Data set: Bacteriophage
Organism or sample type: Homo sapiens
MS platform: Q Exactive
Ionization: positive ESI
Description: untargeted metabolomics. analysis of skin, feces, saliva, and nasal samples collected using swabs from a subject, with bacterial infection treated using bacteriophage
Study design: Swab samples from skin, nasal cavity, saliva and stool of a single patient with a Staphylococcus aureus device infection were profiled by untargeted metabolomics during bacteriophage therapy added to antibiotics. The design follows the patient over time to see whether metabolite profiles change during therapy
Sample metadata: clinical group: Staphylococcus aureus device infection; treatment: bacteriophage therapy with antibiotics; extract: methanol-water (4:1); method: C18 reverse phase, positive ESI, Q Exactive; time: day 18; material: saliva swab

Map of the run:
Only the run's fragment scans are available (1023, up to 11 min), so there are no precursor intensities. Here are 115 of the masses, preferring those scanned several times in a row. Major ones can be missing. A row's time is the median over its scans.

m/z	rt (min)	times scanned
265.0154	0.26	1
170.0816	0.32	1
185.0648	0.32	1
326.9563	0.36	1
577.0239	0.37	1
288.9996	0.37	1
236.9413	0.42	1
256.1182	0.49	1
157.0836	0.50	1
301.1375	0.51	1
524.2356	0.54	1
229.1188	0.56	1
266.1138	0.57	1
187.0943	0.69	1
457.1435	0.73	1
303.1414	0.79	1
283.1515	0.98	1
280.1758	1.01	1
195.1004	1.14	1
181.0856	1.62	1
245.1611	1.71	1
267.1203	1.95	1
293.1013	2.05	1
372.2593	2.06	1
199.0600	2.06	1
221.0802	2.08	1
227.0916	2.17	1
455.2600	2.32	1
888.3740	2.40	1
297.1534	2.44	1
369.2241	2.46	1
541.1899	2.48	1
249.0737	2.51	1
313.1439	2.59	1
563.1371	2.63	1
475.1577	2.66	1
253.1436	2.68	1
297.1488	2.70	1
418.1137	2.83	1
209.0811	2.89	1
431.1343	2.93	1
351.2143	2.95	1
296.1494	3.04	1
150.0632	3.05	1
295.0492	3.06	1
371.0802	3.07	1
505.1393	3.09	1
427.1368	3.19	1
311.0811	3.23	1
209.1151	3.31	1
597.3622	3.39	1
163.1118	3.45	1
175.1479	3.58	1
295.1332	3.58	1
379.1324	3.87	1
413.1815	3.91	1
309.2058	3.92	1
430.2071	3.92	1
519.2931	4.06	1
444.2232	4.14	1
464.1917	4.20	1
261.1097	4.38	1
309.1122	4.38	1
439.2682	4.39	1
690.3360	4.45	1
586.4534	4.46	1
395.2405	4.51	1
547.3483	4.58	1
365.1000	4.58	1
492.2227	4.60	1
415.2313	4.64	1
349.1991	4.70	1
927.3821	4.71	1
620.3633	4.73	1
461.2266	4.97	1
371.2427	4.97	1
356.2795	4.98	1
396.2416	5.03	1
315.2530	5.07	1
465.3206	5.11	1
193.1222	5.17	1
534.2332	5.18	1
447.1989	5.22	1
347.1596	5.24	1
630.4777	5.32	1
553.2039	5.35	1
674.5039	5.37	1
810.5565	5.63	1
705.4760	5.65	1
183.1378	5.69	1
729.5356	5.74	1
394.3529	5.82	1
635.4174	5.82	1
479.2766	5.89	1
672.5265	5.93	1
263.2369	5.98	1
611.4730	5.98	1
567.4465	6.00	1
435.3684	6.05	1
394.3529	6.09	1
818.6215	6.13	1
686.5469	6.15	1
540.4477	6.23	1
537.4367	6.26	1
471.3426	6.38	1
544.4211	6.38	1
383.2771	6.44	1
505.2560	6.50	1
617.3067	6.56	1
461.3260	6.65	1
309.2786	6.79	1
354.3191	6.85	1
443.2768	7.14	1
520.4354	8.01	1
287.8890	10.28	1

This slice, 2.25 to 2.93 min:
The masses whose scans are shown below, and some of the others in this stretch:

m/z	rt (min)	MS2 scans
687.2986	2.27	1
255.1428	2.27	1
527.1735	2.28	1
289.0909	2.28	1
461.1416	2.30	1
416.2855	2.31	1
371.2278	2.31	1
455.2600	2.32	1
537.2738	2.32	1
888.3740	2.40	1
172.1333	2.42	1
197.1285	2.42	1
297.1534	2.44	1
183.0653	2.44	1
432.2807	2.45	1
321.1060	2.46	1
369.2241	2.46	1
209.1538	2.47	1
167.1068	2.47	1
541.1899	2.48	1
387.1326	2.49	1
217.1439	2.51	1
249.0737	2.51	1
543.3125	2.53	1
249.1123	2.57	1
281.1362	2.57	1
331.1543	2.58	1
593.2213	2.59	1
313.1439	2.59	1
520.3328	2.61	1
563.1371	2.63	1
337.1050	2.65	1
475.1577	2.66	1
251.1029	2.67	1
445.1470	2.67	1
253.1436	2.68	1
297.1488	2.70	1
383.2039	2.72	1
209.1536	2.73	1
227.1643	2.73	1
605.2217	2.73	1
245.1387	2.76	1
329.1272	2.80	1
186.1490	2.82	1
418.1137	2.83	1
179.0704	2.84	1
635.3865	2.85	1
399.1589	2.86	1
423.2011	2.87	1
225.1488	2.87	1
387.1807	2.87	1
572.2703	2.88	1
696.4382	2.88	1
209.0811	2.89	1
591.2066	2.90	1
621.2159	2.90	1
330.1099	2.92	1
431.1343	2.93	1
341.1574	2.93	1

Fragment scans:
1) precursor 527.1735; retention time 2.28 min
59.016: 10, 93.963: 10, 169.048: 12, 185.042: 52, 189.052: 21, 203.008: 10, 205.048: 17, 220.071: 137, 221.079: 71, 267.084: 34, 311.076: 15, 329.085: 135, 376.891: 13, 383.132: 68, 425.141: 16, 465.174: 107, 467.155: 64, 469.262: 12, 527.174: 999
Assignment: Likely formula C22H32O13 ([M+Na]+, ion C22H32NaO13+). (p = 0.98). Class: Saccharolipids.
Ranked candidates for C22H32O13 [M+Na]+: COc1cc(CCO)cc(OC)c1OC1OC(COC(=O)CC(C)(O)CC(=O)O)C(O)C(O)C1O (in silico) (0.10) | COc1cc(CC(O)CO)ccc1OC1OC(COC(=O)CC(C)(O)CC(=O)O)C(O)C(O)C1O (in silico) (0.04) | other (0.86)
Fragment ions: 169.048 C6H10NaO4+ | 185.042 C6H10NaO5+ | 189.052 C9H10NaO3+ | 205.048 C9H10NaO4+ | 220.071 C10H13NaO4+• | 221.079 C10H14NaO4+ | 267.084 C11H16NaO6+ | 311.076 C14H15O8+ | 329.085 C12H18NaO9+ | 383.132 C16H24NaO9+ | 425.141 C18H26NaO10+ | 465.174 C21H30NaO10+ | 467.155 C22H27O11+ | 527.174 C22H32NaO13+ precursor

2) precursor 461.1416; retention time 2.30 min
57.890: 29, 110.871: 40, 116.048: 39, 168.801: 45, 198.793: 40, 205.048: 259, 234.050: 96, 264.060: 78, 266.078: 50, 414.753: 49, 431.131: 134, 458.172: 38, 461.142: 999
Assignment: Likely formula C21H26O10 ([M+Na]+, ion C21H26NaO10+). (p = 0.93).
Fragment ions: 205.048 C9H10NaO4+ | 234.050 C10H11NaO5+• | 264.060 C11H13NaO6+• | 266.078 C13H14O6+• | 431.131 C20H24NaO9+ | 461.142 C21H26NaO10+ precursor

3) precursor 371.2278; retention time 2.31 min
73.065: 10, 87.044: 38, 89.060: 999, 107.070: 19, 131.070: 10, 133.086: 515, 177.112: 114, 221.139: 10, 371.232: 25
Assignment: Composition C16H35O9+; not identified further. (p = 0.99). Class: Organooxygen compounds.
Fragment ions: 89.060 C4H9O2+ | 133.086 C6H13O3+ | 177.112 C8H17O4+ | 371.232 C16H35O9+ precursor

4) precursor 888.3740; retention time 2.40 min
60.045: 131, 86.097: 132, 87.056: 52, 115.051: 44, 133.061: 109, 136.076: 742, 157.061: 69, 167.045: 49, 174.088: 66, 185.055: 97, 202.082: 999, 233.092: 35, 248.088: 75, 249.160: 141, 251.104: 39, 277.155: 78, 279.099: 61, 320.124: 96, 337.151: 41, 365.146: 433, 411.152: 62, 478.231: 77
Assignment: Likely formula C39H53N9O15 ([M+H]+, ion C39H54N9O15+). (p = 0.91). Class: Peptidomimetics.
Fragment ions: 60.045 C2H6NO+ | 86.097 C5H12N+ | 87.056 C3H7N2O+ | 115.051 C4H7N2O2+ | 133.061 C4H9N2O3+ | 136.076 C8H10NO+ | 157.061 C6H9N2O3+ | 167.045 C7H7N2O3+ | 174.088 C6H12N3O3+ | 185.055 C7H9N2O4+ | 202.082 C7H12N3O4+ | 248.088 C8H14N3O6+ | 249.160 C14H21N2O2+ | 277.155 C15H21N2O3+ | 320.124 C15H18N3O5+ | 337.151 C15H21N4O5+ | 365.146 C16H21N4O6+

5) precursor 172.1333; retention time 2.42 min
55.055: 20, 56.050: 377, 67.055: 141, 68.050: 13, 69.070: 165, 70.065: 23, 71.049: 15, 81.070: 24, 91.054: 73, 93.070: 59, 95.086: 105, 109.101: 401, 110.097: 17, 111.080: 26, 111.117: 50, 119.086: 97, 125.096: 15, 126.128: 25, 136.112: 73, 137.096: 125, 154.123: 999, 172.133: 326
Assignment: Composition C9H18NO2+; not identified further. (p = 1.00).
Fragment ions: 56.050 C3H6N+ | 67.055 C5H7+ | 69.070 C5H9+ | 91.054 C7H7+ | 93.070 C7H9+ | 95.086 C7H11+ | 109.101 C8H13+ | 111.117 C8H15+ | 119.086 C9H11+ | 136.112 C9H14N+ | 137.096 C9H13O+ | 154.123 C9H16NO+ | 172.133 C9H18NO2+ precursor

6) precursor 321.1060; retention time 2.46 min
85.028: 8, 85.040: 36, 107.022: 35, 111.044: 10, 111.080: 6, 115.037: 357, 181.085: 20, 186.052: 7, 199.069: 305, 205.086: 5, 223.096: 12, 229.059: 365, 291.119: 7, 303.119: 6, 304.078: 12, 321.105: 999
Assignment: Likely formula C13H18N2O6 ([M+Na]+, ion C13H18N2NaO6+). (p = 0.78).
Fragment ions: 85.040 C3H5N2O+ | 107.022 C3H4N2NaO+ | 115.037 C3H8NaO3+ | 181.085 C10H13O3+ | 199.069 C6H12N2NaO4+ | 229.059 C10H10N2NaO3+ | 321.105 C13H18N2NaO6+ precursor

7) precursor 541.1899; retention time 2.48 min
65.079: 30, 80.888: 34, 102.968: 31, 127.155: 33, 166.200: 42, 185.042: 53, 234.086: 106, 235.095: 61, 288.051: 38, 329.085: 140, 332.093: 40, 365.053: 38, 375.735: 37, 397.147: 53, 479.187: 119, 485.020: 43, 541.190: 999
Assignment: Tentative composition C23H34NaO13+.

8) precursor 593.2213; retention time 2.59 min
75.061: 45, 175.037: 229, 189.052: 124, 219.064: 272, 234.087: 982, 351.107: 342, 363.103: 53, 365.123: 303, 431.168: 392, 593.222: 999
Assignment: Likely formula C27H38O13 ([M+Na]+, ion C27H38NaO13+). (p = 0.98). Class: Lignan glycosides.
Ranked candidates for C27H38O13 [M+Na]+: COc1cc(C(O)C(CO)Oc2c(OC)cc(CCCO)cc2OC)ccc1OC1OC(CO)C(O)C(O)C1O (0.43) | other (0.57)
Fragment ions: 175.037 C8H8NaO3+ | 189.052 C9H10NaO3+ | 219.064 C10H12NaO4+ | 234.087 C11H15NaO4+• | 351.107 C17H19O8+ | 365.123 C18H21O8+ | 431.168 C21H28NaO8+ | 593.222 C27H38NaO13+ precursor

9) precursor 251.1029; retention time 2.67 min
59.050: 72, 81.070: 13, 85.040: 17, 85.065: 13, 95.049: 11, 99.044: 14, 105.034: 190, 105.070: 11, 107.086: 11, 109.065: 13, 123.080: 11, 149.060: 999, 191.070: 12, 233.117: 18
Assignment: Tentative composition C12H15N2O4+. (p = 0.60).
Fragment ions: 59.050 C3H7O+ | 105.034 C7H5O+ | 149.060 C9H9O2+

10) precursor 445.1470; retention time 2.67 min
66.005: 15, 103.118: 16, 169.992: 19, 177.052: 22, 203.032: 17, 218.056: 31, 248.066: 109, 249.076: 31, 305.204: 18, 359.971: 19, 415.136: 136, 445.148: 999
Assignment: Likely formula C21H26O9 ([M+Na]+, ion C21H26NaO9+). (p = 0.94).
Ranked candidates for C21H26O9 [M+Na]+: COc1cc(C(O)C(CO)Oc2c(OC)cc(C(=O)CCO)cc2OC)ccc1O (0.47) | other (0.53)
Fragment ions: 177.052 C8H10NaO3+ | 203.032 C9H8NaO4+ | 218.056 C10H11NaO4+• | 248.066 C11H13NaO5+• | 249.076 C13H13O5+ | 415.136 C20H24NaO8+ | 445.148 C21H26NaO9+ precursor

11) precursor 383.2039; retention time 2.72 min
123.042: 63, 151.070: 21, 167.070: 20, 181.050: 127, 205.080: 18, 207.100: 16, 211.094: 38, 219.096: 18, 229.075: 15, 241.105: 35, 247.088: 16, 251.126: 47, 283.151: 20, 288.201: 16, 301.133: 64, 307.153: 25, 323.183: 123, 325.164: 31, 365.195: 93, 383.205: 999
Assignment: Likely formula C18H32O7 ([M+Na]+, ion C18H32NaO7+). (p = 0.98).
Ranked candidates for C18H32O7 [M+Na]+: CC(=O)C=CC(O)C(C)(O)C(O)C(O)C1(O)C(C)(C)CCCC1(C)O (0.13) | other (0.87)
Fragment ions: 123.042 C5H8NaO2+ | 167.070 C9H11O3+ | 181.050 C9H9O4+ | 207.100 C10H16NaO3+ | 211.094 C9H16NaO4+ | 241.105 C10H18NaO5+ | 251.126 C12H20NaO4+ | 323.183 C16H28NaO5+ | 383.205 C18H32NaO7+ precursor

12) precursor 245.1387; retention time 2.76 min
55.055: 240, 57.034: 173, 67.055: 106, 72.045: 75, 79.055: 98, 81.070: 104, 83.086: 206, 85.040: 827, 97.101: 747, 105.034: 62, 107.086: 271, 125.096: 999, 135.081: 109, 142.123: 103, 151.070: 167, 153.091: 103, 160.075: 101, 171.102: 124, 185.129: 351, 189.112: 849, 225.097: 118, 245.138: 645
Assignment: Composition C12H21O5+; not identified further. (p = 1.00).
Fragment ions: 55.055 C4H7+ | 57.034 C3H5O+ | 67.055 C5H7+ | 79.055 C6H7+ | 81.070 C6H9+ | 83.086 C6H11+ | 97.101 C7H13+ | 105.034 C7H5O+ | 107.086 C8H11+ | 125.096 C8H13O+ | 135.081 C9H11O+ | 153.091 C9H13O2+ | 171.102 C9H15O3+ | 189.112 C9H17O4+ | 245.138 C12H21O5+ precursor

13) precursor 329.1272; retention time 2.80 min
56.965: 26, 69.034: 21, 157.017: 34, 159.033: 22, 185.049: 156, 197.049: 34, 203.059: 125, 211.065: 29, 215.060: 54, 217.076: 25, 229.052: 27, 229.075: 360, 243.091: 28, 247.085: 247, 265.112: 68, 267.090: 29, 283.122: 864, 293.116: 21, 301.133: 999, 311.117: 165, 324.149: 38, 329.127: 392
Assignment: Reads as metal adduct ion. (p = 0.79)

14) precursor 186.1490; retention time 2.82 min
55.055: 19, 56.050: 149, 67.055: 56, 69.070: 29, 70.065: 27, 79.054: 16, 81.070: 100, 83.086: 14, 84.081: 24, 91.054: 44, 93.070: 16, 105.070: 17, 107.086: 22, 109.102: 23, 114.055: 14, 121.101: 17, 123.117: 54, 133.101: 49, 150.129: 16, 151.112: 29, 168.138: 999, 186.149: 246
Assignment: Level 3: related to the [M+H]+ ion of a known compound, NCC1(CC(=O)O)CC2CCC2C1, with +H2 (+2.0157 Da). So [M+H]+ of C10H19NO2. The formula is firmer than the structure.
Fragment ions: 67.055 C5H7+ | 69.070 C5H9+ | 79.054 C6H7+ | 81.070 C6H9+ | 83.086 C6H11+ | 91.054 C7H7+ | 93.070 C7H9+ | 105.070 C8H9+ | 107.086 C8H11+ | 109.102 C8H13+ | 121.101 C9H13+ | 123.117 C9H15+ | 133.101 C10H13+ | 150.129 C10H16N+ | 151.112 C10H15O+ | 168.138 C10H18NO+ | 186.149 C10H20NO2+ precursor

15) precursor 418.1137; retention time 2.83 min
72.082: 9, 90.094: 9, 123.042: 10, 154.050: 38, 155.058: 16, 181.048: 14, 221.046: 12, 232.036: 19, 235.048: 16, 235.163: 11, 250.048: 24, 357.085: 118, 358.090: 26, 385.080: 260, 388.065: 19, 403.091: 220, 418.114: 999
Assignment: Likely formula C20H19NO9 ([M+H]+, ion C20H20NO9+). (p = 0.82).
Fragment ions: 154.050 C7H8NO3+ | 221.046 C11H9O5+ | 357.085 C18H15NO7+• | 385.080 C19H15NO8+• | 403.091 C19H17NO9+• | 418.114 C20H20NO9+ precursor

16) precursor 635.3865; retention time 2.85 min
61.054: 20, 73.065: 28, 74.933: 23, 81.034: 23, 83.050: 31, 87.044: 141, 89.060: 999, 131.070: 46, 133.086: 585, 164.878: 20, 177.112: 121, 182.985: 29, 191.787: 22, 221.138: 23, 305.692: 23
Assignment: [M+H]+ of C28H58O15, probably HO-PEG14-OH, OCCOCCOCCOCCOCCOCCOCCOCCOCCOCCOCCOCCOCCOCCO. (p = 0.82). Class: Organooxygen compounds.
Ranked candidates for C28H58O15 [M+H]+: HO-PEG14-OH, OCCOCCOCCOCCOCCOCCOCCOCCOCCOCCOCCOCCOCCOCCO (0.82) | other (0.18)
Fragment ions: 87.044 C4H7O2+ | 89.060 C4H9O2+ | 131.070 C6H11O3+ | 133.086 C6H13O3+ | 177.112 C8H17O4+

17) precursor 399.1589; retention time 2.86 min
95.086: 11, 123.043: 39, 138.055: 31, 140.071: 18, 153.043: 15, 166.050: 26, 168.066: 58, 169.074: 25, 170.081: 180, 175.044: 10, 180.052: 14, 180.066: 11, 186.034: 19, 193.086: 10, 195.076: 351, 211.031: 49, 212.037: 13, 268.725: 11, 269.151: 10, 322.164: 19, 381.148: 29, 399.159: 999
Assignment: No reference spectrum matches. Tentative formulas, best first: C18H27N2O6S+ 0.15. Small ions: 170.081 C8H12NO3+, 168.066 C8H10NO3+, 140.071 C7H10NO2+, 138.055 C7H8NO2+.

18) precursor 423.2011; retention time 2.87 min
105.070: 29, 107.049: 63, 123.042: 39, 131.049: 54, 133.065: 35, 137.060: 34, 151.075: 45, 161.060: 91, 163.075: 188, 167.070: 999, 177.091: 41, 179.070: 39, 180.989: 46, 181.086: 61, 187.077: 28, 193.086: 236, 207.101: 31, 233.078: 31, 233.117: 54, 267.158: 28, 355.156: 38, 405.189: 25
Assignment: [M+H]+ of C22H30O8; best candidate, uncertain: 5,5'-Dimethoxysecoisolariciresinol, COc1cc(CC(CO)C(CO)Cc2cc(OC)c(O)c(OC)c2)cc(OC)c1O. (p = 0.55). Class: Dibenzylbutane lignans.
Ranked candidates for C22H30O8 [M+H]+: 5,5'-Dimethoxysecoisolariciresinol, COc1cc(CC(CO)C(CO)Cc2cc(OC)c(O)c(OC)c2)cc(OC)c1O (0.55) | COc1cc(CC(O)C(O)CC(O)CCc2cc(OC)c(O)c(OC)c2)ccc1O (0.04) | other (0.41)
Fragment ions: 107.049 C7H7O+ | 131.049 C9H7O+ | 151.075 C9H11O2+ | 161.060 C10H9O2+ | 163.075 C10H11O2+ | 167.070 C9H11O3+ | 177.091 C11H13O2+ | 181.086 C10H13O3+ | 193.086 C11H13O3+ | 233.117 C14H17O3+

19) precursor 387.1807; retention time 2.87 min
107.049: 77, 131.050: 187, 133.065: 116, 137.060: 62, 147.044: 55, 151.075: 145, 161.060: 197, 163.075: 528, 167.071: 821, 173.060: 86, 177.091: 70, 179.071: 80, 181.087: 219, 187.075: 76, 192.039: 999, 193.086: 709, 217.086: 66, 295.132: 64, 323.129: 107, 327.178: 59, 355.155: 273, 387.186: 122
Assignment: Elutes with scan 18, and the two masses fit one molecule, C22H30O8, as [M+H]+ there and [M+H-2H2O]+ here. The ion is then C22H27O6+.
Fragment ions: 107.049 C7H7O+ | 131.050 C9H7O+ | 133.065 C9H9O+ | 137.060 C8H9O2+ | 147.044 C9H7O2+ | 151.075 C9H11O2+ | 161.060 C10H9O2+ | 163.075 C10H11O2+ | 167.071 C9H11O3+ | 173.060 C11H9O2+ | 177.091 C11H13O2+ | 179.071 C10H11O3+ | 181.087 C10H13O3+ | 187.075 C12H11O2+ | 193.086 C11H13O3+ | 217.086 C13H13O3+ | 295.132 C19H19O3+ | 323.129 C20H19O4+ | 355.155 C21H23O5+

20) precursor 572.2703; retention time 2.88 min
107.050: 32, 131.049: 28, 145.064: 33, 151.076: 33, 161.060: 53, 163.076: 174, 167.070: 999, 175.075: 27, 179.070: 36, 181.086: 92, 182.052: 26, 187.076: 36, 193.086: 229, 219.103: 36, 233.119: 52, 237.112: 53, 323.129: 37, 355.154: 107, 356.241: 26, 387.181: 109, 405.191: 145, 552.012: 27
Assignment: Tentatively Ssioriside, COc1cc(CC(CO)C(COC2OCC(O)C(O)C2O)Cc2cc(OC)c(O)c(OC)c2)cc(OC)c1O or a related isomer (C27H38O12, [M+NH4]+). (p = 0.68). Class: Lignan glycosides.
Fragment ions: 161.060 C10H9O2+ | 163.076 C10H11O2+ | 167.070 C9H11O3+ | 181.086 C10H13O3+ | 193.086 C11H13O3+ | 237.112 C13H17O4+ | 405.191 C22H29O7+

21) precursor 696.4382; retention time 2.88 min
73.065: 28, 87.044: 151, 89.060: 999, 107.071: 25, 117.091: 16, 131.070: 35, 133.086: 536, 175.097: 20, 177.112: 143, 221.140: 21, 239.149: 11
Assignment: [M+NH4]+ of C30H62O16, probably HO-PEG15-OH, OCCOCCOCCOCCOCCOCCOCCOCCOCCOCCOCCOCCOCCOCCOCCO. (p = 0.89). Class: Organooxygen compounds.
Ranked candidates for C30H62O16 [M+NH4]+: HO-PEG15-OH, OCCOCCOCCOCCOCCOCCOCCOCCOCCOCCOCCOCCOCCOCCOCCO (0.89) | other (0.11)
Fragment ions: 87.044 C4H7O2+ | 89.060 C4H9O2+ | 133.086 C6H13O3+ | 177.112 C8H17O4+

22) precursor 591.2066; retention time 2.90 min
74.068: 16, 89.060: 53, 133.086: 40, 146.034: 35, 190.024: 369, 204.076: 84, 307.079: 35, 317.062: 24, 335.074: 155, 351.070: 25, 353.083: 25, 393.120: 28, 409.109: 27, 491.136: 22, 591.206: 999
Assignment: Tentative composition C27H36NaO13+. This scan alone may not settle the call. (p = 0.66).
Ranked candidates for C27H36O13 [M+Na]+: COc1cc(C(=O)OCC2OC(OCC(CO)Oc3ccc(CCCO)cc3OC)C(O)C(O)C2O)ccc1O (0.34) | other (0.66)
Fragment ions: 89.060 C4H9O2+ | 133.086 C6H13O3+ | 190.024 C8H7NaO4+• | 204.076 C10H13NaO3+• | 307.079 C13H16NaO7+ | 335.074 C14H16NaO8+ | 351.070 C16H15O9+ | 591.206 C27H36NaO13+ precursor

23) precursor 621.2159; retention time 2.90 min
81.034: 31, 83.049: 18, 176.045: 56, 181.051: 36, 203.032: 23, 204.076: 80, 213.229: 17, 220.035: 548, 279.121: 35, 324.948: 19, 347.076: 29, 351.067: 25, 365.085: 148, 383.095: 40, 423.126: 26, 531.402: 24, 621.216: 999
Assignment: Likely formula C28H38O14 ([M+Na]+, ion C28H38NaO14+). (p = 0.98).
Fragment ions: 81.034 C5H5O+ | 176.045 C8H9NaO3+• | 181.051 C9H9O4+ | 203.032 C9H8NaO4+ | 204.076 C10H13NaO3+• | 220.035 C9H9NaO5+• | 279.121 C13H20NaO5+ | 347.076 C17H15O8+ | 365.085 C15H18NaO9+ | 383.095 C15H20NaO10+ | 423.126 C18H24NaO10+ | 621.216 C28H38NaO14+ precursor

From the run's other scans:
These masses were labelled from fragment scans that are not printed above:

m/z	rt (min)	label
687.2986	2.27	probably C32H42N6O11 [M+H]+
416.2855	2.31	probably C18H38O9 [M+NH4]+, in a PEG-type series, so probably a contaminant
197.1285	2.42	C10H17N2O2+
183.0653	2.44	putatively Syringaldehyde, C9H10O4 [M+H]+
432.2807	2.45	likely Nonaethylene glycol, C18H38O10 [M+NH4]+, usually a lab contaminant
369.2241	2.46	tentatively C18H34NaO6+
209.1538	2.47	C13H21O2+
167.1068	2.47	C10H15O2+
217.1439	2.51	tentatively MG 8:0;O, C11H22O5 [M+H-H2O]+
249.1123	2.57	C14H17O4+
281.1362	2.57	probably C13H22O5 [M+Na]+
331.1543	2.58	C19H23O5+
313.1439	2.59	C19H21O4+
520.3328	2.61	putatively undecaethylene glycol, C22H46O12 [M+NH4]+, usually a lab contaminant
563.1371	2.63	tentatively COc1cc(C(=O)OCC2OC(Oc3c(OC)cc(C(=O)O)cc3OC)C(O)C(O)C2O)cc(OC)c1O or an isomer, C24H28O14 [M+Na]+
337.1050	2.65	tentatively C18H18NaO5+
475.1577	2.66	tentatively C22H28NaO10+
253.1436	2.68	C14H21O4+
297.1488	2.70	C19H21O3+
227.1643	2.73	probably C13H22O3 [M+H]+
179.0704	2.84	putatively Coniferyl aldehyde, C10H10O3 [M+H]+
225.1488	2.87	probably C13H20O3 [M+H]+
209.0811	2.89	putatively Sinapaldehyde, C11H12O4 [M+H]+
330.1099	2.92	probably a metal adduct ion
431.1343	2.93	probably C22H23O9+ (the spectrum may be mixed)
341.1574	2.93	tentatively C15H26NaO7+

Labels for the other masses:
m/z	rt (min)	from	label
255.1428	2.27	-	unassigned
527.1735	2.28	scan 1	probably C22H32O13 [M+Na]+
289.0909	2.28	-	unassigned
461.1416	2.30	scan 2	probably C21H26O10 [M+Na]+
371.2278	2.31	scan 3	C16H35O9+, in a PEG-type series, so probably a contaminant
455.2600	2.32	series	likely an ethoxylated polymer, in a series with steps of C2H4O
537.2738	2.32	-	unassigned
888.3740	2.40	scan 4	probably C39H53N9O15 [M+H]+
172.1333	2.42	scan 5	C9H18NO2+
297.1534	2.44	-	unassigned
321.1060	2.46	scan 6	probably C13H18N2O6 [M+Na]+
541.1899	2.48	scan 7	tentatively C23H34NaO13+
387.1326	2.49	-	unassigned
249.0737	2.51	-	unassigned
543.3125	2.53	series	likely an ethoxylated polymer, in a series with steps of C2H4O
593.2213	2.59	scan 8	probably C27H38O13 [M+Na]+
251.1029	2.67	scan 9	tentatively C12H15N2O4+
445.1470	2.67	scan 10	probably C21H26O9 [M+Na]+
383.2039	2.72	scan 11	probably C18H32O7 [M+Na]+
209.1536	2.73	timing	probably [M+H-H2O]+ of the molecule that gives 227.1643 (C13H22O3)
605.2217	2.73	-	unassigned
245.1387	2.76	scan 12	C12H21O5+
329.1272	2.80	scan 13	probably a metal adduct ion
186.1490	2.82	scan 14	probably C10H19NO2 [M+H]+
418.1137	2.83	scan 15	probably C20H19NO9 [M+H]+
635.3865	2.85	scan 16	likely HO-PEG14-OH, C28H58O15 [M+H]+, usually a lab contaminant
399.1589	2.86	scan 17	unassigned
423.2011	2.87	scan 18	tentatively 5,5'-Dimethoxysecoisolariciresinol, C22H30O8 [M+H]+
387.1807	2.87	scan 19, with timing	probably [M+H-2H2O]+ of the molecule that gives 423.2011 (tentatively 5,5'-Dimethoxysecoisolariciresinol)
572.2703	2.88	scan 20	tentatively Ssioriside or an isomer, C27H38O12 [M+NH4]+
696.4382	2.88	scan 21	likely HO-PEG15-OH, C30H62O16 [M+NH4]+, usually a lab contaminant
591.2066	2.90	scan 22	tentatively C27H36NaO13+
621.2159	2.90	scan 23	probably C28H38O14 [M+Na]+

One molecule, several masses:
- At 2.73 min, 2 masses probably come from one molecule, C13H22O3: 227.1643 [M+H]+ and 209.1536 [M+H-H2O]+.
- At 2.87 min, 2 masses probably come from one molecule, tentatively 5,5'-Dimethoxysecoisolariciresinol (C22H30O8): 423.2011 [M+H]+ and 387.1807 [M+H-2H2O]+.